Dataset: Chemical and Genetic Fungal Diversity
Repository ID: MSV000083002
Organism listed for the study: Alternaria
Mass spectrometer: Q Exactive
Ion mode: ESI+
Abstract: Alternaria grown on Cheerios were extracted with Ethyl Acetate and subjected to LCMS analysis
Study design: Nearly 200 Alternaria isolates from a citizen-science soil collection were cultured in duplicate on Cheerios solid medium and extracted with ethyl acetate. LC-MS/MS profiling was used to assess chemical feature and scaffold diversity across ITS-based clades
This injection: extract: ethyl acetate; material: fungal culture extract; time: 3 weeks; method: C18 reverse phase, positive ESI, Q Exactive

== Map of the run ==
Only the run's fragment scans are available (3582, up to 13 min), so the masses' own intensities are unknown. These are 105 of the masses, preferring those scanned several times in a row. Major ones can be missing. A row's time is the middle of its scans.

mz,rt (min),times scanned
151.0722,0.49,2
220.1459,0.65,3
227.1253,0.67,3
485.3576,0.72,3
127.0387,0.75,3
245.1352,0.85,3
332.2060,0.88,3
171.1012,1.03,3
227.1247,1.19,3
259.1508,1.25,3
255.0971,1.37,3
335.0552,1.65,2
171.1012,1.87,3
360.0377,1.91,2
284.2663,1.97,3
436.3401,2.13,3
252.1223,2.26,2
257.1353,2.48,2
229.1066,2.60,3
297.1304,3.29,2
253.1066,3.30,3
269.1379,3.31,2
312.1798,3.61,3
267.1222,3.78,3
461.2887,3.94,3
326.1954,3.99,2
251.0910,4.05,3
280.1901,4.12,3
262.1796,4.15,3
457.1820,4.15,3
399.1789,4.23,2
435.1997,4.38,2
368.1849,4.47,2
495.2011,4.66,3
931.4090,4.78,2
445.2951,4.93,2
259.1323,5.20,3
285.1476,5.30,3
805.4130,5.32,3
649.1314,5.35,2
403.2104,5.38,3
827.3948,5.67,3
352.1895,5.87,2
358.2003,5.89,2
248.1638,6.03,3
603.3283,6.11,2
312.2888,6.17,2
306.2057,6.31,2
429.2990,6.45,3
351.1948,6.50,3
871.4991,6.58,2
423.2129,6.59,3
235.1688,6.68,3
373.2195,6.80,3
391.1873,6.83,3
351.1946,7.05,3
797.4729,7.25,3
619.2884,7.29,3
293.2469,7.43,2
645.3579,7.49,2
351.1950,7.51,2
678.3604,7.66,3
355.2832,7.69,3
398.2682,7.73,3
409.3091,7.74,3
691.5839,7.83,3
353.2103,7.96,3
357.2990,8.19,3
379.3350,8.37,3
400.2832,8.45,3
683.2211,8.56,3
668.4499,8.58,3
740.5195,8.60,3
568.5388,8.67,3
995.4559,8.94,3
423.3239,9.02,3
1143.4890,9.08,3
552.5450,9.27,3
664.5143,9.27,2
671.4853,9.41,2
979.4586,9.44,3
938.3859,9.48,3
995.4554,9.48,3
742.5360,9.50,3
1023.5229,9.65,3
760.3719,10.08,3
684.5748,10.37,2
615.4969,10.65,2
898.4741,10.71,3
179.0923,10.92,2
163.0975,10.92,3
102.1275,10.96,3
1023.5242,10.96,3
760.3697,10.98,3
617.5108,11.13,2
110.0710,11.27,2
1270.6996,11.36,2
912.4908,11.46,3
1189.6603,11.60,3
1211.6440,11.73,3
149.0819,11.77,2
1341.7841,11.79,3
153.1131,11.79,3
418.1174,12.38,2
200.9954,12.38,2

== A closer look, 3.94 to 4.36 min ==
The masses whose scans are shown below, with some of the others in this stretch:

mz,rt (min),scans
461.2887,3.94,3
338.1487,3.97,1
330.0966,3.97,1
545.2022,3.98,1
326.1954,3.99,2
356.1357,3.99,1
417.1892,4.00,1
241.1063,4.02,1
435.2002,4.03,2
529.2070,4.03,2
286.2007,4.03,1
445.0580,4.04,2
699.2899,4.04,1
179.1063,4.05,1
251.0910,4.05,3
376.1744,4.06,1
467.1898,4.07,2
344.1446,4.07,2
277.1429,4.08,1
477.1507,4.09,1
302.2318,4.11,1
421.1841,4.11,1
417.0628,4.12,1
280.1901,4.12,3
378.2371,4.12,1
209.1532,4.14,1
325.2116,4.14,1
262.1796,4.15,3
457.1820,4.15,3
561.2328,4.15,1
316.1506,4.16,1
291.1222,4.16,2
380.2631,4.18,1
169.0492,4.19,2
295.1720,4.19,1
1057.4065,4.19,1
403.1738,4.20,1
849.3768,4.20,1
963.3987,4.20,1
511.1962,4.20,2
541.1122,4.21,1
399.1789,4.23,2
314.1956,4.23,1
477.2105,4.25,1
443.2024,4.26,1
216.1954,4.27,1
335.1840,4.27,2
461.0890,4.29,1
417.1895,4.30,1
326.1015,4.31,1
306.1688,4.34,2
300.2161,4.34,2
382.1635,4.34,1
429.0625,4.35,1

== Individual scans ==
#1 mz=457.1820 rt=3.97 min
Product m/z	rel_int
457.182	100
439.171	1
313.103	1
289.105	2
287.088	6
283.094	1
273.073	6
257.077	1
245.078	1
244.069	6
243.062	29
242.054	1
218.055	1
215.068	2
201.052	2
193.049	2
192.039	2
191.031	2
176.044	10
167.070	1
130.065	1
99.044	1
Ion C23H30NaO8+, likely [M+Na]+ of C23H30O8; structure open. (p = 0.98).
Peaks: 457.182: precursor; 439.171: C23H28NaO7+ (loss of H2O); 313.103: C16H18NaO5+; 289.105: C14H18NaO5+; 287.088: C14H16NaO5+; 283.094: C15H16NaO4+; 273.073: C13H14NaO5+; 245.078: C12H14NaO4+; 243.062: C12H12NaO4+; 215.068: C11H12NaO3+; 201.052: C10H10NaO3+; 193.049: C10H9O4+; 191.031: C8H8NaO4+; 176.044: C8H9NaO3+•; 99.044: C5H7O2+

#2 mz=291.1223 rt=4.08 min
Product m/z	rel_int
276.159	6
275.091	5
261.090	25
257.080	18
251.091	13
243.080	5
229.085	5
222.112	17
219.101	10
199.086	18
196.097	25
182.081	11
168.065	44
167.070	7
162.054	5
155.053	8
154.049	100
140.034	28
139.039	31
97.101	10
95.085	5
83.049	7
Ion formula C16H19O5+; adduct and structure open. This scan alone may not settle the call. Much of the strong signal is not assigned to this ion.

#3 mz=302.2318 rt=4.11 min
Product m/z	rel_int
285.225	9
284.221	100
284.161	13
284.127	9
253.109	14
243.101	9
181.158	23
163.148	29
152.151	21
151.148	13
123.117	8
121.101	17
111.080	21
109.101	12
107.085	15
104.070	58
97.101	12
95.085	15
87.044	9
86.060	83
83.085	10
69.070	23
Ion C16H32NO4+, likely [M+H]+ of C16H31NO4; structure open. (p = 0.96). Likely class: Carboxylic acids and derivatives.
Peaks: 284.221: C16H30NO3+ (loss of H2O); 181.158: C12H21O+; 163.148: C12H19+; 151.148: C11H19+; 123.117: C9H15+; 121.101: C9H13+; 111.080: C7H11O+; 109.101: C8H13+; 107.085: C8H11+; 104.070: C4H10NO2+; 97.101: C7H13+; 95.085: C7H11+; 87.044: C4H7O2+; 86.060: C4H8NO+; 83.085: C6H11+; 69.070: C5H9+

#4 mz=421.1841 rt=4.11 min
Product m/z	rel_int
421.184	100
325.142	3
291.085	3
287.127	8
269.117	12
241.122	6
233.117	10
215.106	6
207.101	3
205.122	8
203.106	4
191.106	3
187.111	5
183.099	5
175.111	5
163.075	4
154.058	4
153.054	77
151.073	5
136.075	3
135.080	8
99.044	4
Ion C22H29O8+, likely [M+H]+ of C22H28O8; structure open. (p = 0.97).
Peaks: 421.184: precursor; 325.142: C20H21O4+; 287.127: C17H19O4+; 269.117: C17H17O3+; 241.122: C16H17O2+; 233.117: C14H17O3+; 215.106: C14H15O2+; 205.122: C13H17O2+; 203.106: C13H15O2+; 187.111: C13H15O+; 175.111: C12H15O+; 163.075: C10H11O2+; 153.054: C8H9O3+; 135.080: C9H11O+; 99.044: C5H7O2+
Ranked candidates for C22H28O8 [M+H]+: 0.07 Emerone A, Cc1oc(=O)c2c(c1C)OC1(C)C(O)C(=O)C3(O)C(C)(C)C(=O)CC3(O)C(C)C1C2; 0.07 Aspertetranone C, Cc1oc(=O)c2c(c1C)OC1(C)C(C2)C(C)C2(O)CC(=O)C(C)(C)C(=O)C2(O)C1O; 0.86 something else

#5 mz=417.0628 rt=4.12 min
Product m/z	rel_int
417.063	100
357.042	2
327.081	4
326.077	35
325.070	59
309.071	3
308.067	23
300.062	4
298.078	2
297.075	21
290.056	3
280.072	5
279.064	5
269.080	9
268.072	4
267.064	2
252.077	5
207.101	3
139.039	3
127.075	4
Likely metal adduct ion. (p = 0.55)

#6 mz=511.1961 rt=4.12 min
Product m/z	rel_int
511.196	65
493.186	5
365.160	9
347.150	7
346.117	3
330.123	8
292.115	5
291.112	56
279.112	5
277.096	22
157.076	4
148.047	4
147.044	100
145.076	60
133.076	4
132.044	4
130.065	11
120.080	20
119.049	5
Ion C29H27N4O5+, likely [M+H]+ of C29H26N4O5; structure open. (p = 0.89).
Peaks: 511.196: precursor; 493.186: C29H25N4O4+ (loss of H2O); 365.160: C20H21N4O3+; 347.150: C20H19N4O2+; 330.123: C20H16N3O2+; 291.112: C18H15N2O2+; 279.112: C17H15N2O2+; 277.096: C17H13N2O2+; 157.076: C10H9N2+; 147.044: C9H7O2+; 145.076: C9H9N2+; 133.076: C8H9N2+; 130.065: C9H8N+; 120.080: C8H10N+; 119.049: C8H7O+

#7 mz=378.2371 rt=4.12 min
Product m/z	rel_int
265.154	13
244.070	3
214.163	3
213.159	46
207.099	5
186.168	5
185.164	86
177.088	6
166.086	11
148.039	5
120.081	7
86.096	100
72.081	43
Ion C20H32N3O4+, likely [M+H]+ of C20H31N3O4; structure open. (p = 0.98). Likely class: Polypeptides.
Peaks: 265.154: C14H21N2O3+; 213.159: C11H21N2O2+; 185.164: C10H21N2O+; 166.086: C9H12NO2+; 148.039: C8H6NO2+; 120.081: C8H10N+; 86.096: C5H12N+; 72.081: C4H10N+
Ranked candidates for C20H31N3O4 [M+H]+: 0.44 Ile-Val-Phe, CCC(C)C(N)C(=O)NC(C(=O)NC(Cc1ccccc1)C(=O)O)C(C)C; 0.04 Leu-Val-Phe, CC(C)CC(N)C(=O)NC(C(=O)NC(Cc1ccccc1)C(=O)O)C(C)C; 0.03 Val-Ile-Phe, CCC(C)C(NC(=O)C(N)C(C)C)C(=O)NC(Cc1ccccc1)C(=O)O; 0.49 something else

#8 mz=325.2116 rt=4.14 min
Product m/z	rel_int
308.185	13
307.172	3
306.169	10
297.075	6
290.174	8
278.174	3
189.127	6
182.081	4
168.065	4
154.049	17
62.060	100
Ion formula C17H29N2O4+; adduct and structure open. (p = 0.98).
Peaks: 308.185: C17H26NO4+ (loss of NH3); 290.174: C17H24NO3+ (loss of H2O + NH3); 189.127: C13H17O+; 168.065: C8H10NO3+; 154.049: C7H8NO3+; 62.060: C2H8NO+

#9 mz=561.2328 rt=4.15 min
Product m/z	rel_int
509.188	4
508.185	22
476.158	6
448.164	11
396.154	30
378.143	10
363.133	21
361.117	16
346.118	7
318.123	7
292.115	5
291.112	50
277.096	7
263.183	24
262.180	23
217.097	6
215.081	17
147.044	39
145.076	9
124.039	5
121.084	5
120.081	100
Ion formula C30H33N4O7+; adduct and structure open. (p = 0.95). Likely class: Carboxylic acids and derivatives.
Peaks: 508.185: C30H26N3O5+ (loss of 2 H2O + NH3); 476.158: C29H22N3O4+; 448.164: C28H22N3O3+; 396.154: C21H22N3O5+; 378.143: C21H20N3O4+; 363.133: C21H19N2O4+; 361.117: C21H17N2O4+; 346.118: C20H16N3O3+; 318.123: C19H16N3O2+; 291.112: C18H15N2O2+; 277.096: C17H13N2O2+; 262.180: C16H24NO2+; 217.097: C12H13N2O2+; 215.081: C12H11N2O2+; 147.044: C9H7O2+; 145.076: C9H9N2+; 124.039: C6H6NO2+; 120.081: C8H10N+

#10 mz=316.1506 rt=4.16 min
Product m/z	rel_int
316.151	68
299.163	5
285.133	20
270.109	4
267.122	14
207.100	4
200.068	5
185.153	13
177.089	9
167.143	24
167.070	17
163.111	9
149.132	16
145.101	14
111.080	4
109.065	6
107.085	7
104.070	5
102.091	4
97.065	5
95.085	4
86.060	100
Low-mass fragments fit 167.143 C11H19O+, 163.111 C11H15O+, 149.132 C11H17+, 145.101 C11H13+, 109.065 C7H9O+, 107.085 C8H11+, 86.060 C4H8NO+.

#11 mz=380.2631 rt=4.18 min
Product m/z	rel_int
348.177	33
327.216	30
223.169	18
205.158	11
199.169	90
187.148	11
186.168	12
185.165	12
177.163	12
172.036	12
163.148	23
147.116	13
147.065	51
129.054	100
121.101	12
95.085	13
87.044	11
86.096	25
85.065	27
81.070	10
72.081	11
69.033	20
Best ion formula, uncertain: C18H38NO7+. This ion alone may not settle the call. (p = 0.63).
Peaks: 327.216: C18H31O5+ (loss of 2 H2O + NH3); 205.158: C14H21O+; 199.169: C12H23O2+; 187.148: C14H19+; 177.163: C13H21+; 172.036: C7H8O5+•; 163.148: C12H19+; 147.116: C11H15+; 147.065: C6H11O4+; 129.054: C6H9O3+; 121.101: C9H13+; 95.085: C7H11+; 87.044: C4H7O2+; 86.096: C5H12N+; 85.065: C5H9O+; 81.070: C6H9+; 72.081: C4H10N+; 69.033: C4H5O+

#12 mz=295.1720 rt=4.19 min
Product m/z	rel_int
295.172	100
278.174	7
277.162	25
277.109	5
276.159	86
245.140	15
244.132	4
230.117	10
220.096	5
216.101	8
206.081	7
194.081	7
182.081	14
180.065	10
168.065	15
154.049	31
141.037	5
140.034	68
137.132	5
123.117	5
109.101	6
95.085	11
Low-mass fragments fit 137.132 C10H17+, 123.117 C9H15+, 109.101 C8H13+, 95.085 C7H11+.

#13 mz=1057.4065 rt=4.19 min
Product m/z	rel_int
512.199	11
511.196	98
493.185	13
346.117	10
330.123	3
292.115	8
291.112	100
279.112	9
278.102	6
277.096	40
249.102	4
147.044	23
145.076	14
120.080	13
Best ion formula, uncertain: C58H57N8O12+. This ion alone may not settle the call. (p = 0.83).
Peaks: 346.117: C20H16N3O3+; 291.112: C18H15N2O2+; 279.112: C17H15N2O2+; 277.096: C17H13N2O2+; 249.102: C16H13N2O+; 147.044: C9H7O2+; 145.076: C9H9N2+; 120.080: C8H10N+

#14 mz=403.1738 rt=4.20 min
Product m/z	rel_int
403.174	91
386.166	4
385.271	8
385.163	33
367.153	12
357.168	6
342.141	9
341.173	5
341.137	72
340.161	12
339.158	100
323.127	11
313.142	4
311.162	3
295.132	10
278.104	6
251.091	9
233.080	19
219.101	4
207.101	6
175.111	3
Ion C22H27O7+, likely [M+H]+ of C22H26O7; structure open. (p = 0.92).
Peaks: 403.174: precursor; 385.163: C22H25O6+ (loss of H2O); 367.153: C22H23O5+ (loss of 2 H2O); 357.168: C21H25O5+ (loss of CH2O2); 341.173: C21H25O4+ (loss of CH2O3); 341.137: C20H21O5+ (loss of C2H6O2); 339.158: C21H23O4+ (loss of CH2O2 + H2O); 323.127: C20H19O4+; 295.132: C19H19O3+; 251.091: C13H15O5+; 233.080: C13H13O4+; 207.101: C12H15O3+

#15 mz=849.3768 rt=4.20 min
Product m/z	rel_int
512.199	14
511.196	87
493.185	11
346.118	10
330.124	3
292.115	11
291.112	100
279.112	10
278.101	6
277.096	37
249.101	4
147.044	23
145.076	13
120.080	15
Low-mass fragments fit 145.076 C9H9N2+, 120.080 C8H10N+.

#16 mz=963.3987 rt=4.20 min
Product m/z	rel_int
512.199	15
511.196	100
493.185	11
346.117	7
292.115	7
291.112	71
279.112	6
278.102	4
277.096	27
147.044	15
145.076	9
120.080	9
Low-mass fragments fit 145.076 C9H9N2+, 120.080 C8H10N+.

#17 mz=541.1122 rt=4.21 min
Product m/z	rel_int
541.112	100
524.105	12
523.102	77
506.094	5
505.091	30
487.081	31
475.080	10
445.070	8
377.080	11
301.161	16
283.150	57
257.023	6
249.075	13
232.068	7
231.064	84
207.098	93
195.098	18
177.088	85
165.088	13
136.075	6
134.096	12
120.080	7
Best ion formula, uncertain: C30H21O10+. This ion alone may not settle the call.

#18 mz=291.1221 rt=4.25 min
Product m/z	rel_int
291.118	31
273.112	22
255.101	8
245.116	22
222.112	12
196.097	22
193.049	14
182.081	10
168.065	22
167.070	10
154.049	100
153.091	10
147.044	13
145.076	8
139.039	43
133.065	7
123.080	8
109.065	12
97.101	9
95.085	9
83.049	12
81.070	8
Ion C16H19O5+, likely [M+H]+ of C16H18O5; structure open.

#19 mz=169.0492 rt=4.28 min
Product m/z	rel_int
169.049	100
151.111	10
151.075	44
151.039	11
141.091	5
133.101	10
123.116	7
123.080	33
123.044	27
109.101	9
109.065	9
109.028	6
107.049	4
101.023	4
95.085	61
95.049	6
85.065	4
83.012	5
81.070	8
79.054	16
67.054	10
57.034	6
Ion C8H9O4+, likely [M+H]+ of C8H8O4; structure open.

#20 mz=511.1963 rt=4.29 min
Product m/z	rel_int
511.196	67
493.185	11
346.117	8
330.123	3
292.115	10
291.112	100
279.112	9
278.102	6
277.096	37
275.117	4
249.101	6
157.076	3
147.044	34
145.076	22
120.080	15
Ion C29H27N4O5+, likely [M+H]+ of C29H26N4O5; structure open. (p = 0.89).
Peaks: 511.196: precursor; 493.185: C29H25N4O4+ (loss of H2O); 346.117: C20H16N3O3+; 291.112: C18H15N2O2+; 279.112: C17H15N2O2+; 277.096: C17H13N2O2+; 275.117: C18H15N2O+; 249.101: C16H13N2O+; 147.044: C9H7O2+; 145.076: C9H9N2+; 120.080: C8H10N+

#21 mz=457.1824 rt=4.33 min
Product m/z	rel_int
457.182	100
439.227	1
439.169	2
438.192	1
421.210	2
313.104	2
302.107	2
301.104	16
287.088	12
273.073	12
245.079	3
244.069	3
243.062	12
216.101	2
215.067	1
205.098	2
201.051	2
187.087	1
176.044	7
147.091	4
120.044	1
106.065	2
Ion C23H30NaO8+, likely [M+Na]+ of C23H30O8; structure open. (p = 0.97).
Peaks: 457.182: precursor; 313.104: C16H18NaO5+; 301.104: C15H18NaO5+; 287.088: C14H16NaO5+; 273.073: C13H14NaO5+; 245.079: C12H14NaO4+; 244.069: C12H13NaO4+•; 243.062: C12H12NaO4+; 215.067: C11H12NaO3+; 201.051: C10H10NaO3+; 176.044: C8H9NaO3+•

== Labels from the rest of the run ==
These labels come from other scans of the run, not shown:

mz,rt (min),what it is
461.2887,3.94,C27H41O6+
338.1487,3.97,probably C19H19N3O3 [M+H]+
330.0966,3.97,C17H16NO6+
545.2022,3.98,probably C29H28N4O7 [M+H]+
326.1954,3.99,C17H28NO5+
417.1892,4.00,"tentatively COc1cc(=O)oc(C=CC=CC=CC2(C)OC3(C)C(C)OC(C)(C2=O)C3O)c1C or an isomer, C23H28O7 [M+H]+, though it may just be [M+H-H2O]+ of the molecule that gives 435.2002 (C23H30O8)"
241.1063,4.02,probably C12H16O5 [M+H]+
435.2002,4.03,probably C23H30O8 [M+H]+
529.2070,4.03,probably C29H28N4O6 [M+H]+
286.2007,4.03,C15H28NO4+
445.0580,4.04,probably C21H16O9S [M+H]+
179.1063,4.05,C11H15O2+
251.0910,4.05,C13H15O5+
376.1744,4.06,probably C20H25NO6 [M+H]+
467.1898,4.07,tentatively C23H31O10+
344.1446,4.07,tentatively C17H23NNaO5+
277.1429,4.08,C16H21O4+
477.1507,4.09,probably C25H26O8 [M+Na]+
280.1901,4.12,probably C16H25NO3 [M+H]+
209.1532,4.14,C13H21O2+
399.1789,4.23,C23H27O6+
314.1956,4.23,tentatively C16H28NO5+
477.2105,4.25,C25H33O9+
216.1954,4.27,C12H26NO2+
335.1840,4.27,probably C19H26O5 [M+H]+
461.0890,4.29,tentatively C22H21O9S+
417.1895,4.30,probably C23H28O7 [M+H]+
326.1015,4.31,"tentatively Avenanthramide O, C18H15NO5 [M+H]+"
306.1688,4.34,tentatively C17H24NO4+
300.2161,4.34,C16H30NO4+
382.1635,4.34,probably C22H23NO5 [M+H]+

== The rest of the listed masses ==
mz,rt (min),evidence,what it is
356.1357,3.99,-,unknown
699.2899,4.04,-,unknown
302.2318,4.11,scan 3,probably C16H31NO4 [M+H]+
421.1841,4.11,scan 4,probably C22H28O8 [M+H]+
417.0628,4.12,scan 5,probably a metal adduct ion
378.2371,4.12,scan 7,probably C20H31N3O4 [M+H]+
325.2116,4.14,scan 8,C17H29N2O4+
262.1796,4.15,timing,probably [M+H-H2O]+ of the molecule that gives 280.1901 (C16H25NO3)
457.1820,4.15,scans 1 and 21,probably C23H30O8 [M+Na]+
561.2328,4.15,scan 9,C30H33N4O7+
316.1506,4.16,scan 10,unknown
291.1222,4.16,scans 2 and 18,probably C16H18O5 [M+H]+
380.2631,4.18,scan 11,tentatively C18H38NO7+
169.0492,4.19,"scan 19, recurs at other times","probably C8H8O4 [M+H]+ (perhaps background, or a peak's tail)"
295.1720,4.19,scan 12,unknown
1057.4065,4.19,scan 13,tentatively C58H57N8O12+
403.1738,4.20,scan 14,probably C22H26O7 [M+H]+
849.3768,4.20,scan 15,unknown
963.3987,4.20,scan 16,unknown
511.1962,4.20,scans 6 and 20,probably C29H26N4O5 [M+H]+
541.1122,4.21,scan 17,tentatively C30H21O10+
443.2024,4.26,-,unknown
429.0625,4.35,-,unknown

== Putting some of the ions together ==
- At 4.12 min, 2 masses probably come from one molecule, C16H25NO3: 280.1901 [M+H]+ and 262.1796 [M+H-H2O]+.